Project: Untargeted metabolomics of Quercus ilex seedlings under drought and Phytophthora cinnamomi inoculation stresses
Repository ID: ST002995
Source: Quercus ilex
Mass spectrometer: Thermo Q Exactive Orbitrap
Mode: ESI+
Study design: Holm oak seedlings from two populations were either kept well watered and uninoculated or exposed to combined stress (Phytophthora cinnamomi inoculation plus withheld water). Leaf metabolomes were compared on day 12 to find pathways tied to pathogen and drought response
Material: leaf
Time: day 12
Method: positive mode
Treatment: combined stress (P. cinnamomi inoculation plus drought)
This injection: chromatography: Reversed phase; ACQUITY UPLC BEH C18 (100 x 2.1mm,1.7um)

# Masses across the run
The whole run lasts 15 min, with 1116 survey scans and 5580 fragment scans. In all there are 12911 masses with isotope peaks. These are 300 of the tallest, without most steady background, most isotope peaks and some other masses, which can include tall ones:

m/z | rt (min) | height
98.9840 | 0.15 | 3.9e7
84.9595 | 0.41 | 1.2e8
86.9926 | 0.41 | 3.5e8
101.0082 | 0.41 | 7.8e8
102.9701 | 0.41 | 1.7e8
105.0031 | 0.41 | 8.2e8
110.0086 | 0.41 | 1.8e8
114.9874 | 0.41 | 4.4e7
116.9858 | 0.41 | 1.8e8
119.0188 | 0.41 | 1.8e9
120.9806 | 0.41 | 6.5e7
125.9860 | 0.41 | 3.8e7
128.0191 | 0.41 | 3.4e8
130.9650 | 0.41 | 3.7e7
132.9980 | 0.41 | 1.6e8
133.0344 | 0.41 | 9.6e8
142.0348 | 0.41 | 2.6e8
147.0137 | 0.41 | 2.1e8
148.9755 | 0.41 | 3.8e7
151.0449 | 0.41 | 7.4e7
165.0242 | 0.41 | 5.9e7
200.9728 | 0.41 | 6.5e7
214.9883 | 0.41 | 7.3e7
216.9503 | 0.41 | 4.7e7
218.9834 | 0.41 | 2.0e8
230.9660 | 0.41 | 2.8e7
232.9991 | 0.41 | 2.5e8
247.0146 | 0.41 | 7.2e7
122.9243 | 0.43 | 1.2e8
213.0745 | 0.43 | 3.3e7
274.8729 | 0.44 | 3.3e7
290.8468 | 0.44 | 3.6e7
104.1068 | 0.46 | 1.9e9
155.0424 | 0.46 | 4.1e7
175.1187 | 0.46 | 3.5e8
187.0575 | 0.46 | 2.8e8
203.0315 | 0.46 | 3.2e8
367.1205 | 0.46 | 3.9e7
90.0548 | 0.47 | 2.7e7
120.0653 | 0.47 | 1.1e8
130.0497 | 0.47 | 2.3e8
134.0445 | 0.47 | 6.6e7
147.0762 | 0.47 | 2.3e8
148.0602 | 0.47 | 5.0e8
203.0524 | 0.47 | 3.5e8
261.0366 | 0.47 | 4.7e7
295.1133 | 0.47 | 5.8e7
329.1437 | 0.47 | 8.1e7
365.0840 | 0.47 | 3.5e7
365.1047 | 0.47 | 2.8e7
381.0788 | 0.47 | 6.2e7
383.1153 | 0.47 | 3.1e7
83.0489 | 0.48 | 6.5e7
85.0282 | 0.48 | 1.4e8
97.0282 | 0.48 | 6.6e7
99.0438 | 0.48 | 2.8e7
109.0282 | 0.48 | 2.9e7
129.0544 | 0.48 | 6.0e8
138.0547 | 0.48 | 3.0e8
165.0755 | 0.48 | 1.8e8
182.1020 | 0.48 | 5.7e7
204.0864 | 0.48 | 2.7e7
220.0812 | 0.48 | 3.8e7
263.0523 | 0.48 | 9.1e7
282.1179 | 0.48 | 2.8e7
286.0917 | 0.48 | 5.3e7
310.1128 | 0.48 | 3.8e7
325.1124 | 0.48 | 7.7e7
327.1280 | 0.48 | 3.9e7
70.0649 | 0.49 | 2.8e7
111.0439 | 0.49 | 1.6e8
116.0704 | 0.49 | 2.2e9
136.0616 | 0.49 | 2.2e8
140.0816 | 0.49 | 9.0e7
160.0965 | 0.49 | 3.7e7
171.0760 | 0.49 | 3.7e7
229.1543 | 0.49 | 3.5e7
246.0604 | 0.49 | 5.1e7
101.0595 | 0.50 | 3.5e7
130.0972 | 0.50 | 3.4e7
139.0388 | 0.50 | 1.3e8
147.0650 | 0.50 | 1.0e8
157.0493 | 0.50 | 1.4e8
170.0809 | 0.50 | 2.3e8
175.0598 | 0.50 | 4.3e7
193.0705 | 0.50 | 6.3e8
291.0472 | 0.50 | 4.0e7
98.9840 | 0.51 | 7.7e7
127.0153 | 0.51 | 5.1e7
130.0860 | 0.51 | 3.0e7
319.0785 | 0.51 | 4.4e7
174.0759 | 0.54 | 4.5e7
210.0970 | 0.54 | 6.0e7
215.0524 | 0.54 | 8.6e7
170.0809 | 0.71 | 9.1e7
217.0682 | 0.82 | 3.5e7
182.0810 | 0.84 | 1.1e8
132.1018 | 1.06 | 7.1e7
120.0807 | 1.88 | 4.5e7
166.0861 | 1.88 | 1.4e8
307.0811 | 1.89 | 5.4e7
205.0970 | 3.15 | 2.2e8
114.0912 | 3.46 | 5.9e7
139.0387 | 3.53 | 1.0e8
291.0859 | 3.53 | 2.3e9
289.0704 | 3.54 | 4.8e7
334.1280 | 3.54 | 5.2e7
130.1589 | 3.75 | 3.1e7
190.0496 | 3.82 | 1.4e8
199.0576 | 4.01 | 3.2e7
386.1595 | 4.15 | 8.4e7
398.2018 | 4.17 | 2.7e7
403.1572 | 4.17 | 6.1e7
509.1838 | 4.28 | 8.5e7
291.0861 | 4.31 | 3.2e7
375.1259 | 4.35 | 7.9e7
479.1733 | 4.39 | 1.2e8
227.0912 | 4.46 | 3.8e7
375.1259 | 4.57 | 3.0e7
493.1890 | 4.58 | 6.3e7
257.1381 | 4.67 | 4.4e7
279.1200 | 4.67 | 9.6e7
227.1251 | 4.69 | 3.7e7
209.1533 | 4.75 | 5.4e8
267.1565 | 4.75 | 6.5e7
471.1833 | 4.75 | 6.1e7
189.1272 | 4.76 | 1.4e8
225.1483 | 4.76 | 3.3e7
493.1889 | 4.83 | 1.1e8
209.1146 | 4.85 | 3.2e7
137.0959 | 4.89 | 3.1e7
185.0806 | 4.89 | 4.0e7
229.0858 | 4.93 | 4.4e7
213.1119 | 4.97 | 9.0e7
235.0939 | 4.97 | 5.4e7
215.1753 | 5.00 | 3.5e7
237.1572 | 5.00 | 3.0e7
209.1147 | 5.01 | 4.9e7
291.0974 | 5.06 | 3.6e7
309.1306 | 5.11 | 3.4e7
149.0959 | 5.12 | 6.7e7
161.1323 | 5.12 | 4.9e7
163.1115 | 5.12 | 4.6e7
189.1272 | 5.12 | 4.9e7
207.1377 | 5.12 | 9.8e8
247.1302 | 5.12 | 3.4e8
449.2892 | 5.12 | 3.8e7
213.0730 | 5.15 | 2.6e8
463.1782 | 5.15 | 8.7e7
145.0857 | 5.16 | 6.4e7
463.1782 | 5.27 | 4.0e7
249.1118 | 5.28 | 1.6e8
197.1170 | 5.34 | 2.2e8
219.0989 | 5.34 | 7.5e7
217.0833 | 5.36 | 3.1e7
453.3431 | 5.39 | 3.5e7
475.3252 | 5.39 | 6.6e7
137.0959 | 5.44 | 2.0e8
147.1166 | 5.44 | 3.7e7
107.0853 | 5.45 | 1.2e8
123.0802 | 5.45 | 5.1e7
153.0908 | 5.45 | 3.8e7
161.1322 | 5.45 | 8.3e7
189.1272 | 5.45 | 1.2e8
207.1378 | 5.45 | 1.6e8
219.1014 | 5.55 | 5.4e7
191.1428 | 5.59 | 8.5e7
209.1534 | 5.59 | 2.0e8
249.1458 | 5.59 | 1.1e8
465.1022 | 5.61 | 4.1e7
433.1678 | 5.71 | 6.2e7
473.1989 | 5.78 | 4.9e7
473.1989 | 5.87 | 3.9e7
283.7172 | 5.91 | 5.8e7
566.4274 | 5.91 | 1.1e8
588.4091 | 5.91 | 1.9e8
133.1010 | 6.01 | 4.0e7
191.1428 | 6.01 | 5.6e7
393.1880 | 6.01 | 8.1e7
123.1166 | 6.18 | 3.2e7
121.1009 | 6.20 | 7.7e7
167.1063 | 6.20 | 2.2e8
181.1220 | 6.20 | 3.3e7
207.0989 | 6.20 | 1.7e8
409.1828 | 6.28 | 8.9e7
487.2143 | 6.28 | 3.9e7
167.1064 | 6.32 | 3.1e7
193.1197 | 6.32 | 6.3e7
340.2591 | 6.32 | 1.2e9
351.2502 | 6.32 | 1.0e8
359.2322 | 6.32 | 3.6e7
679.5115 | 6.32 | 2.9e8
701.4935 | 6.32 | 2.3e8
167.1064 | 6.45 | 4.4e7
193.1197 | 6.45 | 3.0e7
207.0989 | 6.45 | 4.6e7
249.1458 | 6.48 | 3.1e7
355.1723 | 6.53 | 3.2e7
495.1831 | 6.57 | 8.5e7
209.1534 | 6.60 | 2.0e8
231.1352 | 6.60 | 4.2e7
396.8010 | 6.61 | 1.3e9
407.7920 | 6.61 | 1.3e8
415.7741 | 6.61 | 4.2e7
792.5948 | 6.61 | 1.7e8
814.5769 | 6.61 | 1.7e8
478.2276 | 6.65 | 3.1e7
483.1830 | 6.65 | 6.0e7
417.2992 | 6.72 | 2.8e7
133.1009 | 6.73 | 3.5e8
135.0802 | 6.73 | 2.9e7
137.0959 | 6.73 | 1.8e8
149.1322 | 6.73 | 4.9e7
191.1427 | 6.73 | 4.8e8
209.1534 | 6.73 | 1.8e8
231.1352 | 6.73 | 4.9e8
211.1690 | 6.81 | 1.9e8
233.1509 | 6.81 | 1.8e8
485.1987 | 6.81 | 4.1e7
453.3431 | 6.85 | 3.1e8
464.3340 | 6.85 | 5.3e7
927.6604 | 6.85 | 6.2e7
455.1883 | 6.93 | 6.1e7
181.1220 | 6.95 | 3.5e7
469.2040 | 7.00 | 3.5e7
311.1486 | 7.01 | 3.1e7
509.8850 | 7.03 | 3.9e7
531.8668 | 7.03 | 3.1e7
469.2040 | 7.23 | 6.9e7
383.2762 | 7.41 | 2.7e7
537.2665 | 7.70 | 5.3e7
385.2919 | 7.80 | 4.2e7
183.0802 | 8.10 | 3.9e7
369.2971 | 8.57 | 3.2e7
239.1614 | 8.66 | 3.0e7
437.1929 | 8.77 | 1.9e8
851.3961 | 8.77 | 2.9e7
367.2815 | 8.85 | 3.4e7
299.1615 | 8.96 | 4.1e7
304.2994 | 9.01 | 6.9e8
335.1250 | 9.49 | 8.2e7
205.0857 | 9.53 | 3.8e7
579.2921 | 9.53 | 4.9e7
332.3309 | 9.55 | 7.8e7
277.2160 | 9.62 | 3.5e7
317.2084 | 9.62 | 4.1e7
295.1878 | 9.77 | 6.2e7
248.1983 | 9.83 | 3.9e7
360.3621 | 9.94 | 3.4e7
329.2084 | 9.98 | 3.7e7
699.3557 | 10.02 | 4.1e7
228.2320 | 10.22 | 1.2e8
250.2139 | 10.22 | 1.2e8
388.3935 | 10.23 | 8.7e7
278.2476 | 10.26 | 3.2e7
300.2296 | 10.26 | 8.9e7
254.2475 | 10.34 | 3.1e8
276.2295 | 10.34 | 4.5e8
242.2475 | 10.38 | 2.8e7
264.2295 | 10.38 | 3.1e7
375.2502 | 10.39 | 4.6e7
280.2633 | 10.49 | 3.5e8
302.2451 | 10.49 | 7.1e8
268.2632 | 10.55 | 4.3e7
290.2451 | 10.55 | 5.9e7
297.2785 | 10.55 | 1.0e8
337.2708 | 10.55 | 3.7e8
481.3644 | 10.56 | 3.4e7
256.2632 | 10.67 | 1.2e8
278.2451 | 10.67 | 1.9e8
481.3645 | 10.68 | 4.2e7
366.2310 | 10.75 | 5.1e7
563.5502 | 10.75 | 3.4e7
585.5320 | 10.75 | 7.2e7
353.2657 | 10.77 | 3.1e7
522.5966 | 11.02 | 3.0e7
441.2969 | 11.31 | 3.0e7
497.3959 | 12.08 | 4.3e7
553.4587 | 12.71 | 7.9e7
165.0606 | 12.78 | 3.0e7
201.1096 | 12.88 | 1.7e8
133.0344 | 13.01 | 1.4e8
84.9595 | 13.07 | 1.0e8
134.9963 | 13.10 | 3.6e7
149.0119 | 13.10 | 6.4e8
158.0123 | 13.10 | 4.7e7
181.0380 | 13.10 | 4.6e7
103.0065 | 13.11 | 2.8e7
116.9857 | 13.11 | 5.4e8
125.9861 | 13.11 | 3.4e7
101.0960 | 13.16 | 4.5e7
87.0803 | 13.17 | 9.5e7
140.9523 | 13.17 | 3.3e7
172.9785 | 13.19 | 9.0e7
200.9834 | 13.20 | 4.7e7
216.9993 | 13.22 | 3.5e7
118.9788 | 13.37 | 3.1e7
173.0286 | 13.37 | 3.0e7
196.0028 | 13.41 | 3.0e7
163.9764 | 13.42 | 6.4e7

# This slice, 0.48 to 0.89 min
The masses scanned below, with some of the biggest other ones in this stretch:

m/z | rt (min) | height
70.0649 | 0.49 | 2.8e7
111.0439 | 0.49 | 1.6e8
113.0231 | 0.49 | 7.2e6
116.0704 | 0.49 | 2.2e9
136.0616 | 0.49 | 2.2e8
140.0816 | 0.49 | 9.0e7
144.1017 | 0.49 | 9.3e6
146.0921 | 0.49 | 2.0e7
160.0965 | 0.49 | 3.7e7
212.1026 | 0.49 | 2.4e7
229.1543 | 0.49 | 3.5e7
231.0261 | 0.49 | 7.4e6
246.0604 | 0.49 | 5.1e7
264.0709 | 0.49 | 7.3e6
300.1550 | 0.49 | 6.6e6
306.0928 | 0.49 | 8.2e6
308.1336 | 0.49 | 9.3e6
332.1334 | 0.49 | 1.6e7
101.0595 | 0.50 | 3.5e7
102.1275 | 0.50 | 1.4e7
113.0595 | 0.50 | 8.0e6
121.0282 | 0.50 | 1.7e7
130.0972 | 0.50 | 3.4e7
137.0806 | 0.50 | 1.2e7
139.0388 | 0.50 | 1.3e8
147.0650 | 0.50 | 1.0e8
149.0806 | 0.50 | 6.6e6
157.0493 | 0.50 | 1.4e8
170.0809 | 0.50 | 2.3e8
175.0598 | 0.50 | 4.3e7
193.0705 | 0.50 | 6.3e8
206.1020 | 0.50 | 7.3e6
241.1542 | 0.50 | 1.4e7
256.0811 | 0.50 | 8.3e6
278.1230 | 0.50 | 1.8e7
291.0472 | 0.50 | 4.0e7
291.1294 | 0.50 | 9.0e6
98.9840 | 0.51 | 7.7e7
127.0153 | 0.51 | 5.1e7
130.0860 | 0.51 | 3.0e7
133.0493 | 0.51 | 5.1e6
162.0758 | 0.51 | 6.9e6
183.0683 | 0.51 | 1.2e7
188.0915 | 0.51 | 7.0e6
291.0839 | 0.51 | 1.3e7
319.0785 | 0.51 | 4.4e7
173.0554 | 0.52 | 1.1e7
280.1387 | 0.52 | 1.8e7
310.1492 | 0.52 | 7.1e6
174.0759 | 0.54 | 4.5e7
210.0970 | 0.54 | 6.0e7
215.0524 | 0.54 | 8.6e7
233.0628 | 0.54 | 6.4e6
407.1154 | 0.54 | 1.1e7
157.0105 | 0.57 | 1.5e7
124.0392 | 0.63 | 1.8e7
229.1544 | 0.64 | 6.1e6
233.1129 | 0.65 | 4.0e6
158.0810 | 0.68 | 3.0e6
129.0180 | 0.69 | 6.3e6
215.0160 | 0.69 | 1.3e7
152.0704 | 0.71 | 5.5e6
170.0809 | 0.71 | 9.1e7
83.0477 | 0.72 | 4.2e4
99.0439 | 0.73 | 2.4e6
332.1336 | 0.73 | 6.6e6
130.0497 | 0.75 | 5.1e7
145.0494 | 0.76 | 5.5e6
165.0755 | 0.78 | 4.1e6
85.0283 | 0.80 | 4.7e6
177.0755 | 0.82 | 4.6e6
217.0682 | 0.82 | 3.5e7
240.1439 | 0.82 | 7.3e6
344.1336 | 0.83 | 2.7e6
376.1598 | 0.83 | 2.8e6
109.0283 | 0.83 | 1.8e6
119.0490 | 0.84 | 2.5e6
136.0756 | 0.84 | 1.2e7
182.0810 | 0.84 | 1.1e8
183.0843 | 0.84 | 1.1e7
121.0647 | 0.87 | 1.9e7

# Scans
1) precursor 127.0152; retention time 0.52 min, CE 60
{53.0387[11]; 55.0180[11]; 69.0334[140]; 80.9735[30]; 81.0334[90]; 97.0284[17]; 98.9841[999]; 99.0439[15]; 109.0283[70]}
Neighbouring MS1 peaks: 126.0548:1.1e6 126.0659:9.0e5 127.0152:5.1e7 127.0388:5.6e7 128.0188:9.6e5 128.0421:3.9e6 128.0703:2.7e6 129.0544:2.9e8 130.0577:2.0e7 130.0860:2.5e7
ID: [M+H]+ of C2H7O4P, probably Ethyl dihydrogen phosphate, CCOP(=O)(O)O. Class: Organic phosphoric acids and derivatives. The spectrum may be mixed.
Possible structures for C2H7O4P [M+H]+ (probability):
  Ethyl dihydrogen phosphate, CCOP(=O)(O)O 71%
  CCOO[PH](=O)O (in silico) 3%
  something else 26%
Fragment ions:
  98.9841 H4O4P+ (C2H4 lost)

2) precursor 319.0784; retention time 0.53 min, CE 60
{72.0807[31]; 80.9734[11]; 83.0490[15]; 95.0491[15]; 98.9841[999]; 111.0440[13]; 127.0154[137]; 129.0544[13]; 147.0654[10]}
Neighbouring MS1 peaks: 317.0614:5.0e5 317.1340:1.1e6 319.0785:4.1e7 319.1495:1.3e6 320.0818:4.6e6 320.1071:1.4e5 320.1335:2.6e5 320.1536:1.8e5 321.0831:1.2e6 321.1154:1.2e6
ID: Likely formula C9H19O10P ([M+H]+, ion C9H20O10P+).
Fragment ions:
  98.9841 H4O4P+
  127.0154 C2H8O4P+

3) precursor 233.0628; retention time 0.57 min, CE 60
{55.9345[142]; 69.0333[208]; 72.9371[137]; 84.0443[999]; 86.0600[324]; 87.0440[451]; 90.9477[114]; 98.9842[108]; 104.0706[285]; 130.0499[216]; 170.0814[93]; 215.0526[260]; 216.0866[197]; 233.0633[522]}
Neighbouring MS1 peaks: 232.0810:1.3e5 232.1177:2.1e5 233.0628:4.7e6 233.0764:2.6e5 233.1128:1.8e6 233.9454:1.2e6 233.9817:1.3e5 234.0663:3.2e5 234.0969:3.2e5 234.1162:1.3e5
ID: Composition C7H14NaO7+; not identified further. Another ion of the same compound would help confirm this. Some main peaks are unassigned, so the spectrum may be mixed.

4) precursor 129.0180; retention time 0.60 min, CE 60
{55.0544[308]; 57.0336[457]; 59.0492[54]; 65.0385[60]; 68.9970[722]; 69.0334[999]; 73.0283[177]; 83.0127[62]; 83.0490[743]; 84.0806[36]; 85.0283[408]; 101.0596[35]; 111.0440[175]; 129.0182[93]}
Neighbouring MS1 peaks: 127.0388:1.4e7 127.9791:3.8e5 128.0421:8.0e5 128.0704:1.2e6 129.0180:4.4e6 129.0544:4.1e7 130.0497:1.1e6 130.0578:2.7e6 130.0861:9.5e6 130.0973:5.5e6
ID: Composition C5H5O4+; not identified further. Possibly formed in the source.
Fragment ions:
  57.0336 C3H5O+ (C2O3 lost)
  68.9970 C3HO2+ (C2H4O2 lost)
  73.0283 C3H5O2+ (C2O2 lost)
  83.0127 C4H3O2+ (CH2O2 lost)
  85.0283 C4H5O2+ (CO2 lost)
  129.0182 C5H5O4+ precursor

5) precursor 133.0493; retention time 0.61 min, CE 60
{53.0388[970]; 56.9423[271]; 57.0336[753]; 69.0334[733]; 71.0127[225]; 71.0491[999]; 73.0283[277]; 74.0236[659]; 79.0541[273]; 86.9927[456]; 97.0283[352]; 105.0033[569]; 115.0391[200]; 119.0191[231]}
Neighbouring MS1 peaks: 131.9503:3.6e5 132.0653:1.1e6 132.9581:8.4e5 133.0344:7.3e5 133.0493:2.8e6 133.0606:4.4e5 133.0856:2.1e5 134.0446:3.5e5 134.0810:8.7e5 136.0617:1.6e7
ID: Likely formula C5H8O4 ([M+H]+, ion C5H9O4+).
Possible structures for C5H8O4 [M+H]+ (probability):
  O=C1CC(O)C(CO)O1 8%
  4,5-dihydroxyoxan-2-one, O=C1CC(O)C(O)CO1 7%
  Xylosan, OC1C2COC(O2)C1O 7%
  3,5-dihydroxyoxan-2-one, O=C1OCC(O)CC1O 6%
  4-hydroxy-3-(hydroxymethyl)oxolan-2-one, O=C1OCC(O)C1CO 4%
  something else 68%
Fragment ions:
  53.0388 C4H5+ (CH4O4 lost)
  57.0336 C3H5O+ (C2H4O3 lost)
  69.0334 C4H5O+ (CH2O2 + H2O lost)
  71.0127 C3H3O2+ (C2H6O2 lost)
  71.0491 C4H7O+ (CH2O3 lost)
  73.0283 C3H5O2+ (C2H4O2 lost)
  97.0283 C5H5O2+ (2 H2O lost)
  115.0391 C5H7O3+ (H2O lost)

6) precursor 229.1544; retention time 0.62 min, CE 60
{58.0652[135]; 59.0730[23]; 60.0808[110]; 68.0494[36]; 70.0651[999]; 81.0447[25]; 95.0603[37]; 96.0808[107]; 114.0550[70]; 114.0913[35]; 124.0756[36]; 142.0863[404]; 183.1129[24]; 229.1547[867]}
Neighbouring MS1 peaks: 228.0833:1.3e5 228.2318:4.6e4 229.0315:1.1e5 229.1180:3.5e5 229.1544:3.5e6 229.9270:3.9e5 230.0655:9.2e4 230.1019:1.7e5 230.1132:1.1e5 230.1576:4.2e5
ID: Composition C11H21N2O3+; not identified further. Class: Carboxylic acids and derivatives.
Fragment ions:
  58.0652 C3H8N+
  60.0808 C3H10N+
  70.0651 C4H8N+
  96.0808 C6H10N+
  114.0550 C5H8NO2+
  142.0863 C7H12NO2+ (C4H9NO lost)
  229.1547 C11H21N2O3+ precursor

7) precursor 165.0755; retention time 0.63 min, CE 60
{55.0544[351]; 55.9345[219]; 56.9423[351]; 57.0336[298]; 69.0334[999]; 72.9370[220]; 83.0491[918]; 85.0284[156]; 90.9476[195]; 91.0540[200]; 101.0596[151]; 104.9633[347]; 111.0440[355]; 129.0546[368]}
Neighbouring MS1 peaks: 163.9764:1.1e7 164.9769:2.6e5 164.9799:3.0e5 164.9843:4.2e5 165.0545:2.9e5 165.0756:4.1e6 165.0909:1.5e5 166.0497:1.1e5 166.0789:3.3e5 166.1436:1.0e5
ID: Likely formula C6H12O5 ([M+H]+, ion C6H13O5+). Class: Organooxygen compounds.
Fragment ions:
  55.0544 C4H7+
  57.0336 C3H5O+
  69.0334 C4H5O+
  83.0491 C5H7O+
  85.0284 C4H5O2+
  101.0596 C5H9O2+ (CH2O2 + H2O lost)
  111.0440 C6H7O2+ (3 H2O lost)
  129.0546 C6H9O3+ (2 H2O lost)

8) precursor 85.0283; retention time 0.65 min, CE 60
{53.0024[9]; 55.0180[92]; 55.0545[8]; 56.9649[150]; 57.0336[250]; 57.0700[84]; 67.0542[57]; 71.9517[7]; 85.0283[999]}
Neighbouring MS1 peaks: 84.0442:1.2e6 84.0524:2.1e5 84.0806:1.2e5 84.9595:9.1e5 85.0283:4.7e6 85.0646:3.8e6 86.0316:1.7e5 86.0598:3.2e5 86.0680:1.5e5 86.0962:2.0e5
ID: Composition C4H5O2+; not identified further. Possibly formed in the source.
Fragment ions:
  55.0180 C3H3O+ (CH2O lost)
  57.0336 C3H5O+ (CO lost)
  85.0283 C4H5O2+ precursor

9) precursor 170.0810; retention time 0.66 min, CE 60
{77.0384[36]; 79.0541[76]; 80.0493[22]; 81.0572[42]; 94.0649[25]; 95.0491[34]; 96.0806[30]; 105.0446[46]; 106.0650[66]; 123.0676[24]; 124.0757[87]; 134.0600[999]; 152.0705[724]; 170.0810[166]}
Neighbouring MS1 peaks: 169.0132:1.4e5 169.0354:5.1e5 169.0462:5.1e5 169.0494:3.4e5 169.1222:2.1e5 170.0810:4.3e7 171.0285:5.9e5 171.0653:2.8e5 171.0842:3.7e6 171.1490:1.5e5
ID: Neutral formula C8H11NO3 ([M+H]+); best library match pyridoxine, SMILES Cc1ncc(CO)c(CO)c1O. Isomers are not excluded.
Fragment ions:
  77.0384 C6H5+ (C2H7NO3 lost)
  79.0541 C6H7+ (C2H5NO3 lost)
  80.0493 C5H6N+ (C3H6O3 lost)
  94.0649 C6H8N+ (C2H4O3 lost)
  96.0806 C6H10N+ (C2H2O3 lost)
  106.0650 C7H8N+ (CH2O2 + H2O lost)
  124.0757 C7H10NO+ (CH2O2 lost)
  134.0600 C8H8NO+ (2 H2O lost)
  152.0705 C8H10NO2+ (H2O lost)
  170.0810 C8H12NO3+ precursor

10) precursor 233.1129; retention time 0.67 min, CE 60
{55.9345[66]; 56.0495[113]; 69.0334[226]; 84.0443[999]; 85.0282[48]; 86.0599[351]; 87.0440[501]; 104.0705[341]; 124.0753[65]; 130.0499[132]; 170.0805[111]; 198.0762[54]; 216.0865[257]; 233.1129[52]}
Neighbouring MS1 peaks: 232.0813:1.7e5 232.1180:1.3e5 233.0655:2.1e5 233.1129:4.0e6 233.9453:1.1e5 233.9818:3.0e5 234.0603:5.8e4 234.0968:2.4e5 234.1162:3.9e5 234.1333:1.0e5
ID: [M+H]+ of C9H16N2O5; best candidate, uncertain: gamma-Glutamyl-GABA, NC(CCC(=O)NCCCC(=O)O)C(=O)O. Class: Carboxylic acids and derivatives.
Possible structures for C9H16N2O5 [M+H]+ (probability):
  gamma-Glutamyl-GABA, NC(CCC(=O)NCCCC(=O)O)C(=O)O 65%
  something else 35%
Fragment ions:
  56.0495 C3H6N+
  69.0334 C4H5O+
  84.0443 C4H6NO+
  85.0282 C4H5O2+
  86.0599 C4H8NO+
  87.0440 C4H7O2+
  104.0705 C4H10NO2+
  124.0753 C7H10NO+
  130.0499 C5H8NO3+
  170.0805 C8H12NO3+ (CH5NO2 lost)
  198.0762 C9H12NO4+ (H2O + NH3 lost)
  216.0865 C9H14NO5+ (NH3 lost)
  233.1129 C9H17N2O5+ precursor

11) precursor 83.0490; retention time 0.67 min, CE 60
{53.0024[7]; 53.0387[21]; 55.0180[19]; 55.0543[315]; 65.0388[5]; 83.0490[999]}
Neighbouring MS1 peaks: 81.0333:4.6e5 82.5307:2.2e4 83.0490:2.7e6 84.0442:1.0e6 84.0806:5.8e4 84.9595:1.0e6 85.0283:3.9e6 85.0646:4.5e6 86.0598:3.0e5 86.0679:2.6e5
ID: Composition C5H7O+; not identified further.
Fragment ions:
  53.0387 C4H5+ (CH2O lost)
  55.0180 C3H3O+ (C2H4 lost)
  55.0543 C4H7+ (CO lost)
  83.0490 C5H7O+ precursor

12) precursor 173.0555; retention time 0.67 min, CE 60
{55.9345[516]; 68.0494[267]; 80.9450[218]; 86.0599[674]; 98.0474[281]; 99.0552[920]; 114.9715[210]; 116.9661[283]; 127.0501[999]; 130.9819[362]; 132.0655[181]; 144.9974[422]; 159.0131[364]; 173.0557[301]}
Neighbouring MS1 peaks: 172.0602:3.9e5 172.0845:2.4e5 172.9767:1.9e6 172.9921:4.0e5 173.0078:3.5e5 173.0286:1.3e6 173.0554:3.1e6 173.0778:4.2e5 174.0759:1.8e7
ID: Composition C6H9N2O4+; not identified further. Class: Carboxylic acids and derivatives.
Possible structures for C6H8N2O4 [M+H]+ (probability):
  2-amino-3-(5-oxo-4,5-dihydro-1,2-oxazol-4-yl)propanoic acid, NC(CC1C=NOC1=O)C(=O)O 15%
  O=C(O)C1NCC2ONC(=O)C21 8%
  2-amino-3-(3-oxo-1,2-oxazol-4-yl)propanoic acid, NC(Cc1co[nH]c1=O)C(=O)O 5%
  something else 72%
Fragment ions:
  68.0494 C4H6N+
  86.0599 C4H8NO+ (C2HNO3 lost)
  99.0552 C4H7N2O+ (C2H2O3 lost)
  127.0501 C5H7N2O2+ (CH2O2 lost)
  173.0557 C6H9N2O4+ precursor

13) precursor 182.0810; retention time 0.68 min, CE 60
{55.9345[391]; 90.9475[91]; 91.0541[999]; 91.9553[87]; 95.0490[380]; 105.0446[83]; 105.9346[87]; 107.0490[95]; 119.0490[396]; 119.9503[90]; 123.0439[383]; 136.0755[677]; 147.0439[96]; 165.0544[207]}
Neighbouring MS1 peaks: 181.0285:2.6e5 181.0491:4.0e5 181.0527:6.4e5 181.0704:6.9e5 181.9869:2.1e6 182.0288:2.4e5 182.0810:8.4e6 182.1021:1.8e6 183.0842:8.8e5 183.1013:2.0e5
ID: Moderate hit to Tyrosine, NC(Cc1ccc(O)cc1)C(=O)O; C9H11NO3 as [M+H]+. The formula is firmer than the structure. Compound class: Organic acids and derivatives / Carboxylic acids and derivatives.
Fragment ions:
  91.0541 C7H7+ (C2H5NO3 lost)
  95.0490 C6H7O+ (C3H5NO2 lost)
  107.0490 C7H7O+ (C2H5NO2 lost)
  119.0490 C8H7O+ (CH5NO2 lost)
  123.0439 C7H7O2+ (C2H5NO lost)
  136.0755 C8H10NO+ (CH2O2 lost)
  147.0439 C9H7O2+ (H2O + NH3 lost)
  165.0544 C9H9O3+ (NH3 lost)

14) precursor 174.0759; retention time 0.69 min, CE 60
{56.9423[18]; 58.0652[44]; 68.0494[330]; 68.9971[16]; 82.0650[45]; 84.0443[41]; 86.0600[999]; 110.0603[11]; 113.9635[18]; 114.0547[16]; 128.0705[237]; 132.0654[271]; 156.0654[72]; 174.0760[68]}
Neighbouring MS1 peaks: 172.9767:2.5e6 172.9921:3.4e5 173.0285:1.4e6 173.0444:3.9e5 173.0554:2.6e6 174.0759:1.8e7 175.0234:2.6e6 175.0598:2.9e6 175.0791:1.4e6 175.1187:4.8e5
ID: [M+H]+, C7H11NO4, O=C(O)C1CC(O)CN1C(C)=O, Oxaceprol [level 2] Regioisomers cannot be ruled out by MS2.
Fragment ions:
  58.0652 C3H8N+
  68.0494 C4H6N+
  86.0600 C4H8NO+ (C3H4O3 lost)
  114.0547 C5H8NO2+ (C2H4O2 lost)
  128.0705 C6H10NO2+ (CH2O2 lost)
  132.0654 C5H10NO3+ (C2H2O lost)
  156.0654 C7H10NO3+ (H2O lost)
  174.0760 C7H12NO4+ precursor

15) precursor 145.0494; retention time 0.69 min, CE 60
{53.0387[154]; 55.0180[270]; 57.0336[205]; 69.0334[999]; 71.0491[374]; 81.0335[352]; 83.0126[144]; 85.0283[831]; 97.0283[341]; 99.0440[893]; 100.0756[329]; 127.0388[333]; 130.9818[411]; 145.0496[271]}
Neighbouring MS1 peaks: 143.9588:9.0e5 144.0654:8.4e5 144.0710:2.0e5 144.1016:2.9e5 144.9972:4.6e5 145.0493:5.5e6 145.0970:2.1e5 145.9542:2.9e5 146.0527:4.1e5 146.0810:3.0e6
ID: Composition C6H9O4+; not identified further.
Fragment ions:
  53.0387 C4H5+ (C2H4O4 lost)
  55.0180 C3H3O+ (C3H6O3 lost)
  57.0336 C3H5O+ (C3H4O3 lost)
  69.0334 C4H5O+ (C2H4O3 lost)
  71.0491 C4H7O+ (C2H2O3 lost)
  81.0335 C5H5O+ (CH2O2 + H2O lost)
  83.0126 C4H3O2+ (C2H6O2 lost)
  85.0283 C4H5O2+ (C2H4O2 lost)
  97.0283 C5H5O2+ (CH4O2 lost)
  99.0440 C5H7O2+ (CH2O2 lost)
  127.0388 C6H7O3+ (H2O lost)
  145.0496 C6H9O4+ precursor

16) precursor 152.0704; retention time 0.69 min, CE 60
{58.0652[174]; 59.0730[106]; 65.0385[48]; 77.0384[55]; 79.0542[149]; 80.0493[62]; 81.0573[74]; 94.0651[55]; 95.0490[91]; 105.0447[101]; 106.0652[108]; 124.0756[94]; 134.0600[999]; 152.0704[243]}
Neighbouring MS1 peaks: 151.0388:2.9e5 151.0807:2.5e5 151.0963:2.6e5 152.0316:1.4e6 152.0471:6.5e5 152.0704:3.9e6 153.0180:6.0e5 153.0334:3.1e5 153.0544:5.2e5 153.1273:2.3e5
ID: Appears at about the same time as scan 9, and together they fit one molecule, C8H11NO3, as [M+H]+ there and [M+H-H2O]+ here. The ion is then C8H10NO2+.
Fragment ions:
  65.0385 C5H5+ (C3H5NO2 lost)
  77.0384 C6H5+ (C2H5NO2 lost)
  79.0542 C6H7+ (C2H3NO2 lost)
  80.0493 C5H6N+ (C3H4O2 lost)
  94.0651 C6H8N+ (C2H2O2 lost)
  95.0490 C6H7O+ (C2H3NO lost)
  106.0652 C7H8N+ (CH2O2 lost)
  124.0756 C7H10NO+ (CO lost)
  134.0600 C8H8NO+ (H2O lost)
  152.0704 C8H10NO2+ precursor

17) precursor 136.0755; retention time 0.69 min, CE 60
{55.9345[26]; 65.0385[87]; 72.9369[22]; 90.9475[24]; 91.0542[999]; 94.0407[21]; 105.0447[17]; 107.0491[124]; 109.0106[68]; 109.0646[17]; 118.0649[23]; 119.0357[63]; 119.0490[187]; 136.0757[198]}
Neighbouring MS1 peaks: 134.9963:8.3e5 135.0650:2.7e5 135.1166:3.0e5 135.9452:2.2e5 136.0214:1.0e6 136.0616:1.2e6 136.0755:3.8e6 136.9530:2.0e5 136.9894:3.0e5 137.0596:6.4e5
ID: Composition C8H10NO+; not identified further. Possibly formed in the source.
Fragment ions:
  65.0385 C5H5+ (C3H5NO lost)
  91.0542 C7H7+ (CH3NO lost)
  107.0491 C7H7O+ (CH3N lost)
  119.0490 C8H7O+ (NH3 lost)
  136.0757 C8H10NO+ precursor

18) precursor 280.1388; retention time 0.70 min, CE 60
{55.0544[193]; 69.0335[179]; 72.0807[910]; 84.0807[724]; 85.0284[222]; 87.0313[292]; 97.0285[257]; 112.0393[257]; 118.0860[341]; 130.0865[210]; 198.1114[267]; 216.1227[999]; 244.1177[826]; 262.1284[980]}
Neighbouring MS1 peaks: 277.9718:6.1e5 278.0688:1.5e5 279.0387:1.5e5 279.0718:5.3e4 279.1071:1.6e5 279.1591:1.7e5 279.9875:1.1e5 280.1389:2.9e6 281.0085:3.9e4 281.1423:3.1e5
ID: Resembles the [M+H]+ spectrum of a known compound (CC(C)(C)C(N)C(=O)OCC(=O)C(O)C(O)C(O)CO, m/z 294.1547); the precursor differs by -CH2. So [M+H]+ of C11H21NO7. The scaffold is a hypothesis.
Fragment ions:
  55.0544 C4H7+
  72.0807 C4H10N+
  84.0807 C5H10N+
  85.0284 C4H5O2+
  97.0285 C5H5O2+
  118.0860 C5H12NO2+
  130.0865 C6H12NO2+
  198.1114 C10H16NO3+
  216.1227 C10H18NO4+ (CH2O2 + H2O lost)
  244.1177 C11H18NO5+ (2 H2O lost)
  262.1284 C11H20NO6+ (H2O lost)

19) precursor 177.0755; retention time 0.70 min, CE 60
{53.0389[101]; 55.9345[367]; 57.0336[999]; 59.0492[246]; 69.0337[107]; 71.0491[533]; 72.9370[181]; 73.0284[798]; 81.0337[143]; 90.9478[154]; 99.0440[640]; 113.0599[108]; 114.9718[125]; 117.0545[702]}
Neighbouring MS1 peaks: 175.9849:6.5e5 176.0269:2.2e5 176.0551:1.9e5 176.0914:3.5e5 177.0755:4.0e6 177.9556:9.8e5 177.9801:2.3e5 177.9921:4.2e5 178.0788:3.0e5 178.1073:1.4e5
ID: Likely formula C7H12O5 ([M+H]+, ion C7H13O5+).
Fragment ions:
  53.0389 C4H5+
  57.0336 C3H5O+
  59.0492 C3H7O+
  69.0337 C4H5O+
  71.0491 C4H7O+
  73.0284 C3H5O2+
  81.0337 C5H5O+
  99.0440 C5H7O2+ (C2H6O3 lost)
  113.0599 C6H9O2+ (CH2O2 + H2O lost)
  117.0545 C5H9O3+ (C2H4O2 lost)

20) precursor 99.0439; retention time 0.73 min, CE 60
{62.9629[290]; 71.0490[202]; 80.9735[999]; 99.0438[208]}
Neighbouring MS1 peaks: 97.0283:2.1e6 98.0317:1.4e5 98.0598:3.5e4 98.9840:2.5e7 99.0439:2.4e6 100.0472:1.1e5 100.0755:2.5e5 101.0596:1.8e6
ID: Tentative composition C5H7O2+. The spectrum may be mixed.

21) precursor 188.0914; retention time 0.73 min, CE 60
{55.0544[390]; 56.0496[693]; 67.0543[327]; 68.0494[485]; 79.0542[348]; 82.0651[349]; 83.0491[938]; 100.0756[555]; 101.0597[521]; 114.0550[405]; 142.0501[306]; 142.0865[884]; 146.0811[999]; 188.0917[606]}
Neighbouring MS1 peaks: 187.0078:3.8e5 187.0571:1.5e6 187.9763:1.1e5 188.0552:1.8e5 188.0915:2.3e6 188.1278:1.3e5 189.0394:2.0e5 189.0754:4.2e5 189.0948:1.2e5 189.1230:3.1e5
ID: Likely formula C8H13NO4 ([M+H]+, ion C8H14NO4+). Class: Carboxylic acids and derivatives.
Fragment ions:
  55.0544 C4H7+
  56.0496 C3H6N+
  67.0543 C5H7+
  68.0494 C4H6N+
  79.0542 C6H7+
  82.0651 C5H8N+
  83.0491 C5H7O+
  100.0756 C5H10NO+ (C3H4O3 lost)
  101.0597 C5H9O2+ (C3H5NO2 lost)
  114.0550 C5H8NO2+ (C3H6O2 lost)
  142.0501 C6H8NO3+ (C2H6O lost)
  142.0865 C7H12NO2+ (CH2O2 lost)
  146.0811 C6H12NO3+ (C2H2O lost)
  188.0917 C8H14NO4+ precursor

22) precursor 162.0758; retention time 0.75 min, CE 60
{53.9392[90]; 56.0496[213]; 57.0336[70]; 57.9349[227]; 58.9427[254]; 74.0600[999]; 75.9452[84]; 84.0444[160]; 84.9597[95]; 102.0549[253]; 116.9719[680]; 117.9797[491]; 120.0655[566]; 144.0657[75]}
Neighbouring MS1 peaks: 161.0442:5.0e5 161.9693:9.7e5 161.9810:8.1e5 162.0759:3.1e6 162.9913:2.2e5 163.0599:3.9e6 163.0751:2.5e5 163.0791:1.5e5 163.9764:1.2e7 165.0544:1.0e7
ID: Likely formula C6H11NO4 ([M+H]+, ion C6H12NO4+). Class: Carboxylic acids and derivatives.
Possible structures for C6H11NO4 [M+H]+ (probability):
  N-acetyl-threonine, CC(=O)NC(C(=O)O)C(C)O 21%
  something else 79%
Fragment ions:
  56.0496 C3H6N+
  57.0336 C3H5O+
  74.0600 C3H8NO+ (C3H4O3 lost)
  84.0444 C4H6NO+ (C2H6O3 lost)
  102.0549 C4H8NO2+ (C2H4O2 lost)
  120.0655 C4H10NO3+ (C2H2O lost)
  144.0657 C6H10NO3+ (H2O lost)

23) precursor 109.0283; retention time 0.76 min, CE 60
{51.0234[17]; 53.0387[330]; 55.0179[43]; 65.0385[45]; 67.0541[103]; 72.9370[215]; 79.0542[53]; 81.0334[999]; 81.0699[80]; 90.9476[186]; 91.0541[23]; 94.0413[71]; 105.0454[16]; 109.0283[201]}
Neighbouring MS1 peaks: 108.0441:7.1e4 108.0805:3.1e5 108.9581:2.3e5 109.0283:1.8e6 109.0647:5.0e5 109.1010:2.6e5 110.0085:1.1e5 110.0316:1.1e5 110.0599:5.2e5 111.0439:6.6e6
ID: Composition C6H5O2+; not identified further.
Possible structures (probability):
  5-Hydroxymethyl-2-furancarboxaldehyde, O=Cc1ccc(CO)o1 as [M+H-H2O]+ 9%
  pyrylium-3-carbaldehyde, O=Cc1ccc[o+]c1 as [M]+ 4%
  1,4-benzoquinone, O=C1C=CC(=O)C=C1 as [M+H]+ 4%
  4-oxohexa-2,5-dienoic acid, C=CC(=O)C=CC(=O)O as [M+H-H2O]+ 4%
  something else 79%
Fragment ions:
  53.0387 C4H5+ (C2O2 lost)
  55.0179 C3H3O+ (C3H2O lost)
  65.0385 C5H5+ (CO2 lost)
  81.0334 C5H5O+ (CO lost)
  109.0283 C6H5O2+ precursor

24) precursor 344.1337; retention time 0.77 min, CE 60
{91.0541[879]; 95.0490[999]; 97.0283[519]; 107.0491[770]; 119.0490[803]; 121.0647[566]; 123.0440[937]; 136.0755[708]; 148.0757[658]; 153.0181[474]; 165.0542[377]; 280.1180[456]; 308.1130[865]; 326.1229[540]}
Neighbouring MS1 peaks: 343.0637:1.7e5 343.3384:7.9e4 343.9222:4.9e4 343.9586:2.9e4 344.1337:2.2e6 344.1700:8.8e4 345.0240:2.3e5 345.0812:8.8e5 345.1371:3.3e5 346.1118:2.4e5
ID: Likely N-Fructosyl tyrosine, O=C(O)C(Cc1ccc(O)cc1)NCC1(O)OC(CO)C(O)C1O or a close isomer (C15H21NO8, [M+H]+). Class: Carboxylic acids and derivatives.
Possible structures for C15H21NO8 [M+H]+ (probability):
  N-Fructosyl tyrosine, O=C(O)C(Cc1ccc(O)cc1)NCC1(O)OC(CO)C(O)C1O 24%
  N-(1-deoxy-fructopyranos-1-yl)-tyrosine betaine, O=C(O)C(Cc1ccc(O)cc1)NCC1(O)OCC(O)C(O)C1O 9%
  O=C(O)C(Cc1ccc(O)cc1)NC1(CO)OC(CO)C(O)C1O 3%
  something else 64%
Fragment ions:
  91.0541 C7H7+
  95.0490 C6H7O+
  97.0283 C5H5O2+
  107.0491 C7H7O+
  119.0490 C8H7O+
  121.0647 C8H9O+
  123.0440 C7H7O2+
  136.0755 C8H10NO+
  148.0757 C9H10NO+
  153.0181 C7H5O4+
  165.0542 C9H9O3+
  280.1180 C14H18NO5+ (CH2O2 + H2O lost)
  308.1130 C15H18NO6+ (2 H2O lost)
  326.1229 C15H20NO7+ (H2O lost)

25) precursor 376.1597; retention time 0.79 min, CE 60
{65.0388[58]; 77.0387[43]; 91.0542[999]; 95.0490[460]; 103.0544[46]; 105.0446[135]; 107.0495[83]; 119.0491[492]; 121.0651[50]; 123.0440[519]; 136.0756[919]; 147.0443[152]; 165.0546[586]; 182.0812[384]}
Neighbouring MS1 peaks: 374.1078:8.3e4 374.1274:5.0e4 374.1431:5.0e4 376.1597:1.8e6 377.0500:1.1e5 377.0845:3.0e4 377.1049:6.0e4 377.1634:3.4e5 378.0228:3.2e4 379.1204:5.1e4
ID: The ion is best explained as C16H26NO9+.
Fragment ions:
  65.0388 C5H5+
  77.0387 C6H5+
  91.0542 C7H7+
  95.0490 C6H7O+
  103.0544 C8H7+
  107.0495 C7H7O+
  119.0491 C8H7O+
  121.0651 C8H9O+
  123.0440 C7H7O2+
  147.0443 C9H7O2+
  165.0546 C9H9O3+
  182.0812 C9H12NO3+

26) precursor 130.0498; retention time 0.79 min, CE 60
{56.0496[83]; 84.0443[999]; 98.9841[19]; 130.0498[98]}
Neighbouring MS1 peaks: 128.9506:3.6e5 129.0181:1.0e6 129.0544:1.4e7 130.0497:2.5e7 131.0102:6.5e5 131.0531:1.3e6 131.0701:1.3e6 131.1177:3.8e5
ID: Composition C5H8NO3+; not identified further.
Possible structures for C5H7NO3 [M+H]+ (probability):
  3-methyl-4-oxoazetidine-2-carboxylic acid, CC1C(=O)NC1C(=O)O 12%
  Pyroglutamic acid, O=C1CCC(C(=O)O)N1 7%
  4-Oxoproline, O=C1CNC(C(=O)O)C1 3%
  something else 78%
Fragment ions:
  56.0496 C3H6N+ (C2H2O3 lost)
  84.0443 C4H6NO+ (CH2O2 lost)
  130.0498 C5H8NO3+ precursor

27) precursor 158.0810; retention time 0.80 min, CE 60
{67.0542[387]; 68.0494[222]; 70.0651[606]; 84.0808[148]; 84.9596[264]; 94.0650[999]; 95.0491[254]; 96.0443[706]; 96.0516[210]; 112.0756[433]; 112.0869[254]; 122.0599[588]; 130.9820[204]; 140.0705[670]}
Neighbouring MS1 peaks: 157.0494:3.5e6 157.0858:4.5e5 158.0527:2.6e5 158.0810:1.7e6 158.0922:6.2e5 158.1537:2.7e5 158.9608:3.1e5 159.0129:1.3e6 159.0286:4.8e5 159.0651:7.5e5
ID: Likely formula C7H11NO3 ([M+H]+, ion C7H12NO3+).
Fragment ions:
  67.0542 C5H7+ (C2H5NO3 lost)
  68.0494 C4H6N+ (C3H6O3 lost)
  70.0651 C4H8N+ (C3H4O3 lost)
  84.0808 C5H10N+ (C2H2O3 lost)
  94.0650 C6H8N+ (CH2O2 + H2O lost)
  95.0491 C6H7O+ (CH5NO2 lost)
  96.0443 C5H6NO+ (C2H6O2 lost)
  112.0756 C6H10NO+ (CH2O2 lost)
  122.0599 C7H8NO+ (2 H2O lost)
  140.0705 C7H10NO2+ (H2O lost)

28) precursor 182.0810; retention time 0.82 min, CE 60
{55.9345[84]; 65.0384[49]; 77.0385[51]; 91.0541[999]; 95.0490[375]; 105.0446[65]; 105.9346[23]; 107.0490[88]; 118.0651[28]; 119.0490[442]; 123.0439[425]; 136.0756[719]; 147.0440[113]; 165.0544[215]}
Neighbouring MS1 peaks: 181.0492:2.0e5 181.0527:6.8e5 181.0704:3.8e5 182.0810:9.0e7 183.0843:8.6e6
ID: Level 2: Tyrosine | C9H11NO3 | [M+H]+ | NC(Cc1ccc(O)cc1)C(=O)O.
Fragment ions:
  65.0384 C5H5+
  77.0385 C6H5+ phenyl
  91.0541 C7H7+ benzyl/tropylium
  95.0490 C6H7O+ (*c1ccc(O)cc1)
  107.0490 C7H7O+ hydroxybenzyl
  118.0651 C8H8N+ (CH2O2 + H2O lost)
  119.0490 C8H7O+ (CH5NO2 lost)
  123.0439 C7H7O2+ (C2H5NO lost)
  136.0756 C8H10NO+ tyrosine immonium
  147.0440 C9H7O2+ (H2O + NH3 lost)
  165.0544 C9H9O3+ (NH3 lost)

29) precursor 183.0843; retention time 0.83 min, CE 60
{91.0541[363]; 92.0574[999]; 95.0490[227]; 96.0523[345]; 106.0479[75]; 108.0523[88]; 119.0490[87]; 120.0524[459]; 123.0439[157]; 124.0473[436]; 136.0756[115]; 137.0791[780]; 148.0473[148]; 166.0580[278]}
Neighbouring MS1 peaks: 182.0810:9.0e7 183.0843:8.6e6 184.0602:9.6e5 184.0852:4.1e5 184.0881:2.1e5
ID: Composition C9H12NO3+; not identified further. The selected precursor is its M+1 isotope peak.

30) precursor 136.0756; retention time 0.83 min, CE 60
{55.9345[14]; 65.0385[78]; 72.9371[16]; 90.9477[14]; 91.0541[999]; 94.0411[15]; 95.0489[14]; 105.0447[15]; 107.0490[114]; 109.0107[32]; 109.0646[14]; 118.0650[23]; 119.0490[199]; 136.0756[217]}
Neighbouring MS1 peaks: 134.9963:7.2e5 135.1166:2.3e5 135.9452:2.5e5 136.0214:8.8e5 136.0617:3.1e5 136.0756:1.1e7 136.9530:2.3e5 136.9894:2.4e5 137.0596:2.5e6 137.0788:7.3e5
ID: Comes out with scan 28, whose fragments include this mass, so it may be a piece broken off in the ion source. From this scan alone: Composition C8H10NO+; not identified further. Class: Phenols. Possibly formed in the source.
Fragment ions:
  65.0385 C5H5+ (C3H5NO lost)
  91.0541 C7H7+ (CH3NO lost)
  107.0490 C7H7O+ (CH3N lost)
  119.0490 C8H7O+ (NH3 lost)
  136.0756 C8H10NO+ precursor

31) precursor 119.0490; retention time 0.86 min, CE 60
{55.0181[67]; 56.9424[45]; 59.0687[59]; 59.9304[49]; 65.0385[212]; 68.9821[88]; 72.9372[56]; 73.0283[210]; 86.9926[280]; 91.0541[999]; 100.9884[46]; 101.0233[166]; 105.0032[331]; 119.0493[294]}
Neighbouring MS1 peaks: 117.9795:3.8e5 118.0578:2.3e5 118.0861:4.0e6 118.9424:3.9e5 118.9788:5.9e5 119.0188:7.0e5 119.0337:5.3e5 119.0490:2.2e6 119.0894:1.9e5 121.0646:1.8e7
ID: Elutes with scan 24, whose fragments include this mass, so it may be a piece broken off in the ion source. Without that clue: Composition C8H7O+; not identified further. Possibly formed in the source.
Fragment ions:
  55.0181 C3H3O+ (C5H4 lost)
  65.0385 C5H5+ (C3H2O lost)
  91.0541 C7H7+ (CO lost)
  119.0493 C8H7O+ precursor

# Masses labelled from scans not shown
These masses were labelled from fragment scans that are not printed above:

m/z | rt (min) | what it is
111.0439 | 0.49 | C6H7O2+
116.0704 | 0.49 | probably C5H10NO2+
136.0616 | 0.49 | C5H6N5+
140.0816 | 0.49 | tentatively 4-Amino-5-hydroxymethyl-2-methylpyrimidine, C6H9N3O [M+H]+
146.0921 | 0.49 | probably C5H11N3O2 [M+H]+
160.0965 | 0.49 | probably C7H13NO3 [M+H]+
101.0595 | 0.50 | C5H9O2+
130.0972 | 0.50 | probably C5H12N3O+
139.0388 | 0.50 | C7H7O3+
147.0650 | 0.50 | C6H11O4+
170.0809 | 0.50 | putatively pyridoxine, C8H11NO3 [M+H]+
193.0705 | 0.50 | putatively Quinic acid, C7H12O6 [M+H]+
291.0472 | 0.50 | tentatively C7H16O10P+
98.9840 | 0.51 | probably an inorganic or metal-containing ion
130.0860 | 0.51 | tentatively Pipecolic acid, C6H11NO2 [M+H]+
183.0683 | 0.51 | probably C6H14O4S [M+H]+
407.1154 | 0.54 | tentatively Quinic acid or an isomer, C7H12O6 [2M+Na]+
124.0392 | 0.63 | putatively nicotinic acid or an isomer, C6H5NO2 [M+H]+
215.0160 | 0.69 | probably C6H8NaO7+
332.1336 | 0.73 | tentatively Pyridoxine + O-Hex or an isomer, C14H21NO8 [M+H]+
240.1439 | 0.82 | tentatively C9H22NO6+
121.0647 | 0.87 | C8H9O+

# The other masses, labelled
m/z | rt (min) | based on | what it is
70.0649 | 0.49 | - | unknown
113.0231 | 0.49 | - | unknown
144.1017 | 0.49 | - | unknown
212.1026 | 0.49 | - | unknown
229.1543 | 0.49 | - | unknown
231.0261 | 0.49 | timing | probably [M+K]+ of the molecule that gives 193.0705 (putatively Quinic acid)
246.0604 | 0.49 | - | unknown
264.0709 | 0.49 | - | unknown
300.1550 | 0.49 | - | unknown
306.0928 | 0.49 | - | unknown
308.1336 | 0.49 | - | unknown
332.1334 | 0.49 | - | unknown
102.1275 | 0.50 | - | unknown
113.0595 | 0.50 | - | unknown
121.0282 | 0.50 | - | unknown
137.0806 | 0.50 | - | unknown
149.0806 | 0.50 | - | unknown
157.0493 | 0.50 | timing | probably [M+H-2H2O]+ of the molecule that gives 193.0705 (putatively Quinic acid)
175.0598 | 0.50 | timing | probably [M+H-H2O]+ of the molecule that gives 193.0705 (putatively Quinic acid)
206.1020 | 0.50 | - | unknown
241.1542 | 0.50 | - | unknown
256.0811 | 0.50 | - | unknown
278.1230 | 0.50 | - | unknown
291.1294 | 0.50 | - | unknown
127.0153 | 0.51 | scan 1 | likely Ethyl dihydrogen phosphate, C2H7O4P [M+H]+ (the spectrum may be mixed)
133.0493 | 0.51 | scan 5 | probably C5H8O4 [M+H]+
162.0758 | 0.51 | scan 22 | probably C6H11NO4 [M+H]+
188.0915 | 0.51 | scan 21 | probably C8H13NO4 [M+H]+
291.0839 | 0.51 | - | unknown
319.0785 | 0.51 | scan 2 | probably C9H19O10P [M+H]+
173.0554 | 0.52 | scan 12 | C6H9N2O4+
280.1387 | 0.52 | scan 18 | probably C11H21NO7 [M+H]+
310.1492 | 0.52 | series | likely an ethoxylated polymer, one of a series 44.026 Da apart in neutral mass
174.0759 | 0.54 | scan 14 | putatively Oxaceprol, C7H11NO4 [M+H]+
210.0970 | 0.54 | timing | probably [M+NH4]+ of the molecule that gives 407.1154 (tentatively Quinic acid or an isomer)
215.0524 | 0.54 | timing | probably [M+Na]+ of the molecule that gives 407.1154 (tentatively Quinic acid or an isomer)
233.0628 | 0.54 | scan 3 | probably C7H14NaO7+ (the spectrum may be mixed)
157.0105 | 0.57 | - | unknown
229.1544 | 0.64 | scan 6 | C11H21N2O3+
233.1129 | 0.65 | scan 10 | tentatively gamma-Glutamyl-GABA, C9H16N2O5 [M+H]+
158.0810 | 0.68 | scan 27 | probably C7H11NO3 [M+H]+
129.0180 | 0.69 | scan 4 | C5H5O4+
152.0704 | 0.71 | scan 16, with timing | probably [M+H-H2O]+ of the molecule that gives 170.0809 (putatively pyridoxine)
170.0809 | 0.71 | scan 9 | putatively pyridoxine, C8H11NO3 [M+H]+
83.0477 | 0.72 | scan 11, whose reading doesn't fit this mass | unknown
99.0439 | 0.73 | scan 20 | tentatively C5H7O2+ (the spectrum may be mixed)
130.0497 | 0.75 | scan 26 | C5H8NO3+
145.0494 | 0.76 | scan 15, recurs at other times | C6H9O4+ (perhaps background, or a peak's tail)
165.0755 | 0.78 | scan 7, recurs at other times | probably C6H12O5 [M+H]+ (perhaps background, or a peak's tail)
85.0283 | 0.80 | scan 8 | C4H5O2+
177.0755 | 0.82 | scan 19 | probably C7H12O5 [M+H]+
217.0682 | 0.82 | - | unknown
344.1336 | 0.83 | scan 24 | likely N-Fructosyl tyrosine or an isomer, C15H21NO8 [M+H]+
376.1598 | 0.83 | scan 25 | C16H26NO9+
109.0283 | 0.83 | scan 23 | C6H5O2+
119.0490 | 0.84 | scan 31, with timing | C8H7O+, probably an in-source fragment of the molecule that gives 344.1336 (likely N-Fructosyl tyrosine or an isomer)
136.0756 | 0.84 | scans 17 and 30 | C8H10NO+
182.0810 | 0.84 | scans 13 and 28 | putatively Tyrosine, C9H11NO3 [M+H]+
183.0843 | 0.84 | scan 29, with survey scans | probably an isotope peak of 182.0810

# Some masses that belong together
- At 0.50 min, 4 masses probably come from one molecule, putatively Quinic acid (C7H12O6): 193.0705 [M+H]+, 231.0261 [M+K]+, 175.0598 [M+H-H2O]+ and 157.0493 [M+H-2H2O]+.
- At 0.54 min, 3 masses probably come from one molecule, tentatively Quinic acid or an isomer (C7H12O6): 407.1154 [2M+Na]+, 215.0524 [M+Na]+ and 210.0970 [M+NH4]+.
- At 0.71 min, 2 masses probably come from one molecule, putatively pyridoxine (C8H11NO3): 170.0809 [M+H]+ and 152.0704 [M+H-H2O]+.
- At 0.83 min, 2 masses probably come from one molecule, likely N-Fructosyl tyrosine or an isomer (C15H21NO8): 344.1336 [M+H]+ and 119.0490 fragment.